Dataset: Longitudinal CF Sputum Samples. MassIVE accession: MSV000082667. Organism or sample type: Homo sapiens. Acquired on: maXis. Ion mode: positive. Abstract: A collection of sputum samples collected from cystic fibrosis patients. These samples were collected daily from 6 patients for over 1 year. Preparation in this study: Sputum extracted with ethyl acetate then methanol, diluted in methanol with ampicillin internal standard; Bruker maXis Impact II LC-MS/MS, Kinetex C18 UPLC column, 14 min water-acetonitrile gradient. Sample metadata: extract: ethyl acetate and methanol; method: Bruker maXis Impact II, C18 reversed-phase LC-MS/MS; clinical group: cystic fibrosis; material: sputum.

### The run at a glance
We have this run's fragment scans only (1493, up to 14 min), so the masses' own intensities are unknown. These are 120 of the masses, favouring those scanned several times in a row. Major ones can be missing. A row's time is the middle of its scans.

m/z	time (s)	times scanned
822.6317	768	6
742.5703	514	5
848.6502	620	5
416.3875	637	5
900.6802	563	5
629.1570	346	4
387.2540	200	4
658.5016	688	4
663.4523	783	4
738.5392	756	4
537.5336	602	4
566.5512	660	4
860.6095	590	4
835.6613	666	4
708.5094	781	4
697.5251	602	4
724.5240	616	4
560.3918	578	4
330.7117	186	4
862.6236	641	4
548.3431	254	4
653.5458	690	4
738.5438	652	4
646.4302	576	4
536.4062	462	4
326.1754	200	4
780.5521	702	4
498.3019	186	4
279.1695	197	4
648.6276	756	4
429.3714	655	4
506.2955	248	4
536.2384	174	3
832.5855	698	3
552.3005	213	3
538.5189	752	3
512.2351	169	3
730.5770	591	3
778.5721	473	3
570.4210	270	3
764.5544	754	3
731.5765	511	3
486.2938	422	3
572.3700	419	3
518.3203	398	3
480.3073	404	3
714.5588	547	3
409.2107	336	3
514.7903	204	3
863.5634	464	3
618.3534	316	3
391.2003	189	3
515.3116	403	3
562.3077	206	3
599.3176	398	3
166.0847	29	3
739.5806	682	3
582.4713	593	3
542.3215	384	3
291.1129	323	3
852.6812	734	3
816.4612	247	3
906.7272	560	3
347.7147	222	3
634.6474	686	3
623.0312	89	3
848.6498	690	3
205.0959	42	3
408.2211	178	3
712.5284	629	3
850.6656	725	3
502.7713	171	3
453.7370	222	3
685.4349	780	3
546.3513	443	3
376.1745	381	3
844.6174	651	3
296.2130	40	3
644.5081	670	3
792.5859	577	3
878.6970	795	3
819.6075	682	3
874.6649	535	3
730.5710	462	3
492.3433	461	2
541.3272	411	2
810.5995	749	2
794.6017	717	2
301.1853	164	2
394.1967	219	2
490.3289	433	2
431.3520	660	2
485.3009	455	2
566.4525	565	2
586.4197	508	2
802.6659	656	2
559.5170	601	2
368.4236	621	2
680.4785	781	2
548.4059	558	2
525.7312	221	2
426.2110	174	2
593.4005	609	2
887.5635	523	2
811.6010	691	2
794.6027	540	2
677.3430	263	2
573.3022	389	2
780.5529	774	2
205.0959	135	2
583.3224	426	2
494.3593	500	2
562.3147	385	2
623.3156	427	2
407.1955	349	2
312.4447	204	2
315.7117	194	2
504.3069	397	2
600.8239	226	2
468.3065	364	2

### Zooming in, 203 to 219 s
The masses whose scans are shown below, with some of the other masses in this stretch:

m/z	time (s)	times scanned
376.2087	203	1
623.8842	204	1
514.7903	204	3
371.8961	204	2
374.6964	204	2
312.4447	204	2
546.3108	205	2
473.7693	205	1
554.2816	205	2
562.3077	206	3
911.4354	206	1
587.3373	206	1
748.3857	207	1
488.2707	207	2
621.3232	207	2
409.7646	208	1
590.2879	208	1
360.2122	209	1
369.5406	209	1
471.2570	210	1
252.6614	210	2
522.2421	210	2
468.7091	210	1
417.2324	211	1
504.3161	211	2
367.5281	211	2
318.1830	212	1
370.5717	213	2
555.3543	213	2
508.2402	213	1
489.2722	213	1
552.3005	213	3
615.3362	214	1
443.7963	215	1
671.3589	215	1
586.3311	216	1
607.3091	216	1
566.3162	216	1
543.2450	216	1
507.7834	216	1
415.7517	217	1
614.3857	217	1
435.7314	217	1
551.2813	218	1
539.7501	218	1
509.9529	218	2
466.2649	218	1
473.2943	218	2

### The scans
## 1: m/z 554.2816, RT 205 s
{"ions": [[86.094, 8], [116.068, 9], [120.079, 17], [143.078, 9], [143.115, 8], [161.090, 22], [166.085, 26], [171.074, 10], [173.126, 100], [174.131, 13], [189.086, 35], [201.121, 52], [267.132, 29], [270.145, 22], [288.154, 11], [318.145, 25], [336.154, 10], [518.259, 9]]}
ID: Likely formula C25H39N5O9 ([M+H]+, ion C25H40N5O9+).
Ranked candidates for C25H39N5O9 [M+H]+: CC(C)CC(NC(=O)C(N)CO)C(=O)NC(CO)C(=O)NC(C(=O)NC(Cc1ccccc1)C(=O)O)C(C)O (in silico) 7% | CCC(C)C(NC(=O)C(N)CO)C(=O)NC(CO)C(=O)NC(C(=O)NC(Cc1ccccc1)C(=O)O)C(C)O (in silico) 4% | other 89%
Annotated peaks: 518.259 = C25H36N5O7+ loss of 2 H2O | 318.145 = C18H22O5+• | 267.132 = C13H19N2O4+ | 201.121 = C9H17N2O3+ | 189.086 = C7H13N2O4+ | 173.126 = C8H17N2O2+ | 166.085 = C9H12NO2+ | 161.090 = C6H13N2O3+ | 120.079 = C8H10N+

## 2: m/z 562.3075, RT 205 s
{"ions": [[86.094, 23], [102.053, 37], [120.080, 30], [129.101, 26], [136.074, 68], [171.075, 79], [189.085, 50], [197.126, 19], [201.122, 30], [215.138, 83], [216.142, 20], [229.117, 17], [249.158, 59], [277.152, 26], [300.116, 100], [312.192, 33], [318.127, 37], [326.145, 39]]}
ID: Ion formula probably C24H44N5O10+. A better scan would help confirm this.
Annotated peaks: 318.127 = C12H20N3O7+ | 312.192 = C17H28O5+• | 300.116 = C12H18N3O6+ | 277.152 = C15H21N2O3+ | 249.158 = C14H21N2O2+ | 229.117 = C10H17N2O4+ | 215.138 = C10H19N2O3+ | 201.122 = C9H17N2O3+ | 197.126 = C10H17N2O2+ | 189.085 = C7H13N2O4+ | 171.075 = C7H11N2O3+ | 136.074 = C8H10NO+ | 129.101 = C6H13N2O+ | 120.080 = C8H10N+ | 102.053 = C4H8NO2+

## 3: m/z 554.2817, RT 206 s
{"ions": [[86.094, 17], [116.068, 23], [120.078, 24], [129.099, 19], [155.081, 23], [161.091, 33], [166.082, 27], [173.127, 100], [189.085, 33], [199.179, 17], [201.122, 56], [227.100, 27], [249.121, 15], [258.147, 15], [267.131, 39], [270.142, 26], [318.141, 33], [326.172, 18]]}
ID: Likely formula C25H39N5O9 ([M+H]+, ion C25H40N5O9+).
Annotated peaks: 326.172 = C20H24NO3+ | 318.141 = C16H20N3O4+ | 270.142 = C12H20N3O4+ | 267.131 = C13H19N2O4+ | 258.147 = C16H20NO2+ | 249.121 = C13H17N2O3+ | 227.100 = C10H15N2O4+ | 201.122 = C9H17N2O3+ | 199.179 = C11H23N2O+ | 189.085 = C7H13N2O4+ | 173.127 = C8H17N2O2+ | 161.091 = C6H13N2O3+ | 155.081 = C7H11N2O2+

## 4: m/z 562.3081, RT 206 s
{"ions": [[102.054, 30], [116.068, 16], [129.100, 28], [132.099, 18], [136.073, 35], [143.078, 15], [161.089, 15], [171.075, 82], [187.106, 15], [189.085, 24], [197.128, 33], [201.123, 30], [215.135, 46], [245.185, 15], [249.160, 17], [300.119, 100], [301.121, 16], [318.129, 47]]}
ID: Likely formula C24H43N5O10 ([M+H]+, ion C24H44N5O10+).
Annotated peaks: 249.160 = C19H21+ | 245.185 = C12H25N2O3+ | 201.123 = C9H17N2O3+ | 197.128 = C10H17N2O2+ | 189.085 = C7H13N2O4+ | 187.106 = C8H15N2O3+ | 171.075 = C7H11N2O3+ | 102.054 = C4H8NO2+

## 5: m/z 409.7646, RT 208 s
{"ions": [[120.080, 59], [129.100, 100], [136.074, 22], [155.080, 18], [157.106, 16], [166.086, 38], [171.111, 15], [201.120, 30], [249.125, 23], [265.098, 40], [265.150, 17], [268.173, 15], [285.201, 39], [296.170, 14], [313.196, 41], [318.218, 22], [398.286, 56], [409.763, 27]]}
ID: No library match. No confident formula. By mass alone: 166.086 C9H12NO2+, 120.080 C8H10N+. Often a marker: 120.080 (phenylalanine immonium); isomers are possible.

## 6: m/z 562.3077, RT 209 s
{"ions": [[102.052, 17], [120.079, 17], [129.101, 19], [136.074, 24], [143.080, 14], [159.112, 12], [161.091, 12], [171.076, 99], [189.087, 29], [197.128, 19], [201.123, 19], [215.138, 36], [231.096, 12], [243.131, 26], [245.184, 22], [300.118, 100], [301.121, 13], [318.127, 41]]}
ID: Likely formula C24H43N5O10 ([M+H]+, ion C24H44N5O10+).
Annotated peaks: 318.127 = C12H20N3O7+ | 300.118 = C12H18N3O6+ | 245.184 = C12H25N2O3+ | 231.096 = C9H15N2O5+ | 215.138 = C10H19N2O3+ | 201.123 = C9H17N2O3+ | 197.128 = C10H17N2O2+ | 189.087 = C7H13N2O4+ | 171.076 = C7H11N2O3+ | 161.091 = C6H13N2O3+ | 159.112 = C7H15N2O2+ | 143.080 = C6H11N2O2+ | 136.074 = C8H10NO+ | 129.101 = C6H13N2O+ | 120.079 = C8H10N+

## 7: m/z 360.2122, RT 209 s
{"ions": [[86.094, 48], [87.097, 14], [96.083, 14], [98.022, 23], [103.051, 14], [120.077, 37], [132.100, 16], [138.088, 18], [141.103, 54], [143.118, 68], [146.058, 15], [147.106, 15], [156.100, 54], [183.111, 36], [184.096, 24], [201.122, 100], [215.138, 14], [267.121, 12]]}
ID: Likely formula C16H29N3O6 ([M+H]+, ion C16H30N3O6+). A better scan would help confirm this.
Annotated peaks: 267.121 = C14H19O5+ | 215.138 = C10H19N2O3+ | 201.122 = C9H17N2O3+ | 184.096 = C9H14NO3+ | 183.111 = C9H15N2O2+ | 156.100 = C8H14NO2+ | 146.058 = C9H8NO+ | 132.100 = C6H14NO2+ | 98.022 = C4H4NO2+

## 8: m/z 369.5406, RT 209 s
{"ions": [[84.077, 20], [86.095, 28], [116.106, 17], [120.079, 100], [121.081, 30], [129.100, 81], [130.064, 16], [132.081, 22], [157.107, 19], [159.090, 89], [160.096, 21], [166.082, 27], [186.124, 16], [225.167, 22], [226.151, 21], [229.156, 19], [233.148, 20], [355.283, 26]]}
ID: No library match. No confident formula. By mass alone: 159.090 C10H11N2+, 130.064 C9H8N+, 120.079 C8H10N+, 86.095 C5H12N+. Often a marker: 159.090 (tryptophan immonium), 130.064 (indole methylene), 120.079 (phenylalanine immonium); isomers are possible.

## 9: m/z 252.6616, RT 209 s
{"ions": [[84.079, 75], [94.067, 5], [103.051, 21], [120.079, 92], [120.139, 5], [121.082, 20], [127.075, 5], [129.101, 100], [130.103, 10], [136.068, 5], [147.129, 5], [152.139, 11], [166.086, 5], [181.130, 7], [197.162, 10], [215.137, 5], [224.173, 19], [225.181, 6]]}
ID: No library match. No confident formula.

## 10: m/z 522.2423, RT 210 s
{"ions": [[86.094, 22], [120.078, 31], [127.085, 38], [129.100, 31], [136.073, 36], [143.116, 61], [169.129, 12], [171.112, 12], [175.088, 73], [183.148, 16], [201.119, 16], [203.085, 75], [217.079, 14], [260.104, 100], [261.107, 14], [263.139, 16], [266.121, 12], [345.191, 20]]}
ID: Ion formula probably C21H40N5O6S2+.
Annotated peaks: 217.079 = C8H13N2O5+ | 203.085 = C16H11+ | 183.148 = C10H19N2O+ | 175.088 = C7H15N2OS+ | 171.112 = C8H15N2O2+

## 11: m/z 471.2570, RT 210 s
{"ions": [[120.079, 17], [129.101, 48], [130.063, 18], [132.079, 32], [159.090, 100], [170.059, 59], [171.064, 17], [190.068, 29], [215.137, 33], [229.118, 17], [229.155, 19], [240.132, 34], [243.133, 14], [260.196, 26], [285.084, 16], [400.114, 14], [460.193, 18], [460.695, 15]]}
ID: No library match. No confident formula. By mass alone: 159.090 C10H11N2+, 120.079 C8H10N+. Often a marker: 159.090 (tryptophan immonium), 120.079 (phenylalanine immonium); isomers are possible.

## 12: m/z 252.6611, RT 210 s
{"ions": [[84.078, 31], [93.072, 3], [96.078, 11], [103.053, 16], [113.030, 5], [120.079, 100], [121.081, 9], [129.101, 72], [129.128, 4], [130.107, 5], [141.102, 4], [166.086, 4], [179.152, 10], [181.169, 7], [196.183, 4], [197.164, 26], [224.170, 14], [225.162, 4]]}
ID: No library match. No confident formula.

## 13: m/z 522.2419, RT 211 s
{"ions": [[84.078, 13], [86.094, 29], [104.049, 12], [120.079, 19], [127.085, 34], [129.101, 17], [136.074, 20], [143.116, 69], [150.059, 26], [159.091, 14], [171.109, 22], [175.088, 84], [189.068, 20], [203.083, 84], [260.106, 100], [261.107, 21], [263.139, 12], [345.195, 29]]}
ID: Ion formula probably C21H40N5O6S2+.
Annotated peaks: 260.106 = C18H14NO+ | 175.088 = C7H15N2OS+ | 159.091 = C10H11N2+ | 129.101 = C6H13N2O+ | 127.085 = C6H11N2O+ | 120.079 = C8H10N+ | 104.049 = C7H6N+

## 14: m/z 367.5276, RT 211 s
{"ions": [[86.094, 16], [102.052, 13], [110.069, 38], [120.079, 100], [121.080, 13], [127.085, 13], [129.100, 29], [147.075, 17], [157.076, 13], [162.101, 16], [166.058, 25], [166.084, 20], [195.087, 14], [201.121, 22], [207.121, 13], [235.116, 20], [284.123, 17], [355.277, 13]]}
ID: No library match. No confident formula.

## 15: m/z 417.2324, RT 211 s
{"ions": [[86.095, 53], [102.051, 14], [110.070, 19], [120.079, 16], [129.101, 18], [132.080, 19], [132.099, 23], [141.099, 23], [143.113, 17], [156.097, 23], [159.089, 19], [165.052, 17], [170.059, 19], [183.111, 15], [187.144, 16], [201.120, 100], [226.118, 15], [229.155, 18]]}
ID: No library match. No confident formula. By mass alone: 132.080 C9H10N+, 120.079 C8H10N+, 86.095 C5H12N+. Often a marker: 120.079 (phenylalanine immonium), 86.095 (leucine or isoleucine immonium); isomers are possible.

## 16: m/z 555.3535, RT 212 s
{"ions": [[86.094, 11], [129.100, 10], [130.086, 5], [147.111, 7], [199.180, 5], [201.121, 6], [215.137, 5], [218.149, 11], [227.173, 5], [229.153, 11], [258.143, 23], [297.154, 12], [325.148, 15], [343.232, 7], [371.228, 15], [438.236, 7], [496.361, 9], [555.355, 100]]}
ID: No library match. No confident formula. By mass alone: 147.111 C6H15N2O2+, 130.086 C6H12NO2+.

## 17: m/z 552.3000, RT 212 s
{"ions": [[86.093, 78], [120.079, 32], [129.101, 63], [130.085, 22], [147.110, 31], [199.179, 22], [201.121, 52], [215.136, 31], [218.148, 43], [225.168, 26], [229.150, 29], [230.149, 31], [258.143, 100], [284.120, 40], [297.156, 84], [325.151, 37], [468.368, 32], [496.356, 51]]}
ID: Ion formula probably C26H42N5O8+.
Annotated peaks: 325.151 = C16H23NO6+• | 284.120 = C12H18N3O5+ | 258.143 = C11H20N3O4+ | 225.168 = C11H21N4O+ | 218.148 = C9H20N3O3+ | 201.121 = C9H17N2O3+ | 199.179 = C11H23N2O+ | 130.085 = C6H12NO2+ | 129.101 = C6H13N2O+

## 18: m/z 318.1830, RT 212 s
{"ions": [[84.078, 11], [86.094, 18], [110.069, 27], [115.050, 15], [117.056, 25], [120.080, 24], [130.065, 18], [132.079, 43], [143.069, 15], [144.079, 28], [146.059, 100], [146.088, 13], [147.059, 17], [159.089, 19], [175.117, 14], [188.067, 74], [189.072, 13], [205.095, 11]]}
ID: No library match. No confident formula. By mass alone: 144.079 C10H10N+, 132.079 C9H10N+, 120.080 C8H10N+. Often a marker: 120.080 (phenylalanine immonium); isomers are possible.

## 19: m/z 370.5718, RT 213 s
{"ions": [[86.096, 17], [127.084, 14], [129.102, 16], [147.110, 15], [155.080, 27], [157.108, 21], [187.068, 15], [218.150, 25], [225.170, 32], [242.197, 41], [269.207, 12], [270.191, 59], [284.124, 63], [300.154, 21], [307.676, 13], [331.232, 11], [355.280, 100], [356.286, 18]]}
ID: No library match. No confident formula. By mass alone: 129.102 C6H13N2O+, 86.096 C5H12N+. Often a marker: 86.096 (leucine or isoleucine immonium); isomers are possible.

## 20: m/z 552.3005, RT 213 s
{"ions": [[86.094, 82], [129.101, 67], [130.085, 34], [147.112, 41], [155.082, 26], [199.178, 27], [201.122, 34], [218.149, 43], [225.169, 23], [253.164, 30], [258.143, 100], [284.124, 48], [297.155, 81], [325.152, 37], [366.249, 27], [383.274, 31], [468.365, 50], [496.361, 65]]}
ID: Ion formula probably C26H42N5O8+.
Annotated peaks: 258.143 = C11H20N3O4+ | 253.164 = C12H21N4O2+ | 225.169 = C11H21N4O+ | 218.149 = C9H20N3O3+ | 201.122 = C9H17N2O3+ | 199.178 = C11H23N2O+ | 147.112 = C6H15N2O2+ | 130.085 = C6H12NO2+ | 129.101 = C6H13N2O+

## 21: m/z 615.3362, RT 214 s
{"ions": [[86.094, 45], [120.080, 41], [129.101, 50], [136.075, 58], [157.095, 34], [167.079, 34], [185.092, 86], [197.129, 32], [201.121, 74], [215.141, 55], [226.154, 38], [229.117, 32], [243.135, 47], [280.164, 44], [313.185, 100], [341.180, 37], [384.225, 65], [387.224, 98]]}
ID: Ion formula probably C27H47N6O10+. A better scan would help confirm this.
Annotated peaks: 387.224 = C22H31N2O4+ | 280.164 = C14H22N3O3+ | 243.135 = C16H19O2+ | 226.154 = C11H20N3O2+ | 215.141 = C15H19O+ | 201.121 = C9H17N2O3+ | 185.092 = C8H13N2O3+ | 167.079 = C8H11N2O2+ | 157.095 = C7H13N2O2+ | 136.075 = C8H10NO+ | 129.101 = C6H13N2O+ | 120.080 = C8H10N+

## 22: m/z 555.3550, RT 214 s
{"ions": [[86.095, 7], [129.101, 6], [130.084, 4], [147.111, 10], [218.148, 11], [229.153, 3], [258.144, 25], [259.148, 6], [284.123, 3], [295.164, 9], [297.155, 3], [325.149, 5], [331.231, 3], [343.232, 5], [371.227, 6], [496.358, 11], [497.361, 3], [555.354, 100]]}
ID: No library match. No confident formula. By mass alone: 147.111 C6H15N2O2+, 86.095 C5H12N+. Often a marker: 86.095 (leucine or isoleucine immonium); isomers are possible.

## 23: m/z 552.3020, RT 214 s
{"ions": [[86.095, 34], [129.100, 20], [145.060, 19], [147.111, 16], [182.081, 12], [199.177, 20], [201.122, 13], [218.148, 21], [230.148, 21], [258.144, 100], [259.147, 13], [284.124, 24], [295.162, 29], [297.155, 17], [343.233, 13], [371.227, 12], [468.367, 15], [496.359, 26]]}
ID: Ion formula probably C26H42N5O8+.
Annotated peaks: 371.227 = C17H31N4O5+ | 295.162 = C15H23N2O4+ | 258.144 = C11H20N3O4+ | 230.148 = C10H20N3O3+ | 218.148 = C9H20N3O3+ | 201.122 = C9H17N2O3+ | 182.081 = C12H10N2+• | 145.060 = C5H9N2O3+ | 86.095 = C5H12N+

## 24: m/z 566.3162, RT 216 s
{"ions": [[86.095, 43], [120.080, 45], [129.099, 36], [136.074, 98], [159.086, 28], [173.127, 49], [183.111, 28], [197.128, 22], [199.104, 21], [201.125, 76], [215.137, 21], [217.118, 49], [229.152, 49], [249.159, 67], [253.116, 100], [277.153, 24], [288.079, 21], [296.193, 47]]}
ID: Ion formula probably C27H44N5O8+.
Ranked candidates for C27H43N5O8 [M+H]+: CC(C)CC(N)C(=O)NC(CO)C(=O)NC(CC(C)C)C(=O)NC(Cc1ccc(O)cc1)C(=O)NC(C)C(=O)O 21% | other 79%
Annotated peaks: 296.193 = C15H26N3O3+ | 277.153 = C15H21N2O3+ | 253.116 = C12H17N2O4+ | 249.159 = C14H21N2O2+ | 229.152 = C11H21N2O3+ | 217.118 = C9H17N2O4+ | 215.137 = C10H19N2O3+ | 199.104 = C7H13N5O2+• | 197.128 = C10H17N2O2+ | 183.111 = C9H15N2O2+ | 173.127 = C8H17N2O2+ | 159.086 = C5H11N4O2+ | 136.074 = C8H10NO+ | 120.080 = C8H10N+ | 86.095 = C5H12N+

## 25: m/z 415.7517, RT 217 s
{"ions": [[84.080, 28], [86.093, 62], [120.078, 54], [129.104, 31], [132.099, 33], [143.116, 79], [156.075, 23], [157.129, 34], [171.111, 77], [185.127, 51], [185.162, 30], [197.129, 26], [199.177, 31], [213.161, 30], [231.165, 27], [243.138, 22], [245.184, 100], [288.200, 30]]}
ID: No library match. No confident formula. By mass alone: 84.080 C5H10N+. Often a marker: 84.080 (lysine or pipecolate immonium); isomers are possible.

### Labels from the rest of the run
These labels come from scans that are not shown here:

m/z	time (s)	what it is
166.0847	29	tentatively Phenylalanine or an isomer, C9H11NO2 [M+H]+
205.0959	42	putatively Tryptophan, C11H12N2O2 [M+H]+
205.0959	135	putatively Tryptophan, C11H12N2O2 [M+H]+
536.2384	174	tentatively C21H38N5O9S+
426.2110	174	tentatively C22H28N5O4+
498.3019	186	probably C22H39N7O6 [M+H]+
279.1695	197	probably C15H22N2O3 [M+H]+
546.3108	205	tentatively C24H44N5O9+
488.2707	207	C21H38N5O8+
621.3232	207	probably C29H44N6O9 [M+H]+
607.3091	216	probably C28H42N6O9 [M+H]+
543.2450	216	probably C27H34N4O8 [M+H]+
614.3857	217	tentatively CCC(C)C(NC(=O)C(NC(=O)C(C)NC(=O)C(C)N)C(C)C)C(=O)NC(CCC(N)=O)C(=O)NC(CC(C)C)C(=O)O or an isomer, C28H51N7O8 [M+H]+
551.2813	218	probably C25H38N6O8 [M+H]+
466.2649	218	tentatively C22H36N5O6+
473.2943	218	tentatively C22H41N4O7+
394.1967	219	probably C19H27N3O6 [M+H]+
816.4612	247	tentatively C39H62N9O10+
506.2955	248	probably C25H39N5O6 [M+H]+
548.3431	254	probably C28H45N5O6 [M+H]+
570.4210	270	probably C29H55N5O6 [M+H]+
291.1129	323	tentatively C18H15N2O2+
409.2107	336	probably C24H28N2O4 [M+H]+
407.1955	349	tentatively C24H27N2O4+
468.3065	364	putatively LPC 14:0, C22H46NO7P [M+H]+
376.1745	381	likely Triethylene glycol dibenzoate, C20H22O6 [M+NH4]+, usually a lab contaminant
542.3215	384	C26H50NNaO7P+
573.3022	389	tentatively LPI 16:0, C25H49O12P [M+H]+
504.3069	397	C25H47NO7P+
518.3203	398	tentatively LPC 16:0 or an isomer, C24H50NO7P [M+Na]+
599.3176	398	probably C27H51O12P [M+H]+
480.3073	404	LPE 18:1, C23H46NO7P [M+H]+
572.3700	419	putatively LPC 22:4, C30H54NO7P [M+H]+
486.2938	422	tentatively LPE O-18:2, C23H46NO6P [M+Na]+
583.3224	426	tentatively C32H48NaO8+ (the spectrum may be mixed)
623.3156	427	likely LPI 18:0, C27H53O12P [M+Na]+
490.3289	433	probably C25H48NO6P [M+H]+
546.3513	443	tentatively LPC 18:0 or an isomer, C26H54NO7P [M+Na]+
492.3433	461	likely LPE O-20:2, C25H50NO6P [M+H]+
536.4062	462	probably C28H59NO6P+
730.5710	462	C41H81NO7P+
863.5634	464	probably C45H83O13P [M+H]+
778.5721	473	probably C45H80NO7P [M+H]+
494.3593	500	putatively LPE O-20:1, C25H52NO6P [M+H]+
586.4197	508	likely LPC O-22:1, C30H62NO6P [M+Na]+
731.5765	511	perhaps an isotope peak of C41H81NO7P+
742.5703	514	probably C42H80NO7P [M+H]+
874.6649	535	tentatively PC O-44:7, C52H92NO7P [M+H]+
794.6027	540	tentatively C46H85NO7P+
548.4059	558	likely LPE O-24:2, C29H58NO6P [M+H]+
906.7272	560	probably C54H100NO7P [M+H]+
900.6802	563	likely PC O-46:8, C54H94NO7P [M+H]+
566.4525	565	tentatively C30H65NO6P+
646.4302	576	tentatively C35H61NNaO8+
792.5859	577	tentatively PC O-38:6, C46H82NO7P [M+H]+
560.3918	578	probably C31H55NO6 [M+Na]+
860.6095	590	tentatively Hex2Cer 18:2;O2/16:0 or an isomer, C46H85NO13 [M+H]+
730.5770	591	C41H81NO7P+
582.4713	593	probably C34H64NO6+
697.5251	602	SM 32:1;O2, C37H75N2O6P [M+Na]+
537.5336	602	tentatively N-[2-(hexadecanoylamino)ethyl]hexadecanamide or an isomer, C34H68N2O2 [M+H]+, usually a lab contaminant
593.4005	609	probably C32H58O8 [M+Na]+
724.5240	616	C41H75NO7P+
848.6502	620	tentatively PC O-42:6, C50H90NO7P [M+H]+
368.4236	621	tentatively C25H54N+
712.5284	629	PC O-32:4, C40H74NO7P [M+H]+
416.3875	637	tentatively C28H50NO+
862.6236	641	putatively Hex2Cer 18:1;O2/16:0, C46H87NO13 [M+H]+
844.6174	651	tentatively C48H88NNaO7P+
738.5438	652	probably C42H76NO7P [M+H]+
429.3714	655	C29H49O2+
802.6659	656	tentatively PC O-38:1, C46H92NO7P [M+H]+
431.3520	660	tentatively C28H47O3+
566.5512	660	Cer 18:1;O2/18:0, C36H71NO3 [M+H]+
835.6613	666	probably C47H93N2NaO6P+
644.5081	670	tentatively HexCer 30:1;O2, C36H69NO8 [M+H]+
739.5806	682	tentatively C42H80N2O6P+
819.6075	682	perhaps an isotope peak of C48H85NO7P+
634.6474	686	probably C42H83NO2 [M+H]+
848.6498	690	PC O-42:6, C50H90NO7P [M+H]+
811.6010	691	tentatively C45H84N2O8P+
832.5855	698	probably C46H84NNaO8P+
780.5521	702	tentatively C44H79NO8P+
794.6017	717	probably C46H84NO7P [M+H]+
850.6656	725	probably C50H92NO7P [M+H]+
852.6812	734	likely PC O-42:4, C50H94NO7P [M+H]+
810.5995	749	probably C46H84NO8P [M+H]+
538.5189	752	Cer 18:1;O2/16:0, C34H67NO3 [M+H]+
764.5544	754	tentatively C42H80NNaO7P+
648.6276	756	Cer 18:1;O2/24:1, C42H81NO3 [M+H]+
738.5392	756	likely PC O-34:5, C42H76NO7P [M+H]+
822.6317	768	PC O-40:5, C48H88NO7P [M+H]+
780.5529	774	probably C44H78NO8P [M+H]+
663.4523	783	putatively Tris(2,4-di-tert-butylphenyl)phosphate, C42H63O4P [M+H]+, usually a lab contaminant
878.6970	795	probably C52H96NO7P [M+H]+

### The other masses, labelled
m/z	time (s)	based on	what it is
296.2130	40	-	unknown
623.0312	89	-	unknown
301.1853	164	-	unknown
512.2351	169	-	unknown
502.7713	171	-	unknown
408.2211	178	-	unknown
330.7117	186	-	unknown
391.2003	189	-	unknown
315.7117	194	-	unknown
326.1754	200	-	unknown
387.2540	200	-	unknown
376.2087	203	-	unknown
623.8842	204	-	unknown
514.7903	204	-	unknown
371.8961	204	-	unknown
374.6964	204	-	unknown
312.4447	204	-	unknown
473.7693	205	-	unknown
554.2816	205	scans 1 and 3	probably C25H39N5O9 [M+H]+
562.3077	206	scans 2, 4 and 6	probably C24H43N5O10 [M+H]+
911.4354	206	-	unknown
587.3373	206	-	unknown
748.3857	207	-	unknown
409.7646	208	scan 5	unknown
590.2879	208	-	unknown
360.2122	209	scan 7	probably C16H29N3O6 [M+H]+
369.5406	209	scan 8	unknown
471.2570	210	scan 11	unknown
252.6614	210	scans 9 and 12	unknown
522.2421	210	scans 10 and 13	tentatively C21H40N5O6S2+
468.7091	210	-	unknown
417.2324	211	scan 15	unknown
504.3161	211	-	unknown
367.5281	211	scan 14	unknown
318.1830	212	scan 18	unknown
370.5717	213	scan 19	unknown
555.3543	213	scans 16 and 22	unknown
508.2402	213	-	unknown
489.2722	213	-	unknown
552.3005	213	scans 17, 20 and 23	tentatively C26H42N5O8+
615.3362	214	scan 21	tentatively C27H47N6O10+
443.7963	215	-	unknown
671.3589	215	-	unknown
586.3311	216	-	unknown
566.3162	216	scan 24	tentatively C27H44N5O8+
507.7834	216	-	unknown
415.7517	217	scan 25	unknown
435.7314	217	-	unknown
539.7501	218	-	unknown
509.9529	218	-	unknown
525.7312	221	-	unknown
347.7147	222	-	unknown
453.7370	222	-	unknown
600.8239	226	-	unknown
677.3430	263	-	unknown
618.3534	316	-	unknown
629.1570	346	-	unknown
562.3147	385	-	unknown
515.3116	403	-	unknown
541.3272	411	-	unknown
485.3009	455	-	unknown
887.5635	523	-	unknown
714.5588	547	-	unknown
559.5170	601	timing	probably [M+Na]+ of the molecule that gives 537.5336 (tentatively N-[2-(hexadecanoylamino)ethyl]hexadecanamide or an isomer), usually a lab contaminant
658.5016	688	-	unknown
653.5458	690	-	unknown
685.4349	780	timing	probably [M+Na]+ of the molecule that gives 663.4523 (putatively Tris(2,4-di-tert-butylphenyl)phosphate), usually a lab contaminant
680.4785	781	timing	probably [M+NH4]+ of the molecule that gives 663.4523 (putatively Tris(2,4-di-tert-butylphenyl)phosphate), usually a lab contaminant
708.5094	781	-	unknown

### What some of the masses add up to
- At 602 s, 2 masses probably come from one molecule, tentatively N-[2-(hexadecanoylamino)ethyl]hexadecanamide or an isomer (C34H68N2O2), usually a lab contaminant: 537.5336 [M+H]+ and 559.5170 [M+Na]+.
- At 783 s, 3 masses probably come from one molecule, putatively Tris(2,4-di-tert-butylphenyl)phosphate (C42H63O4P), usually a lab contaminant: 663.4523 [M+H]+, 685.4349 [M+Na]+ and 680.4785 [M+NH4]+.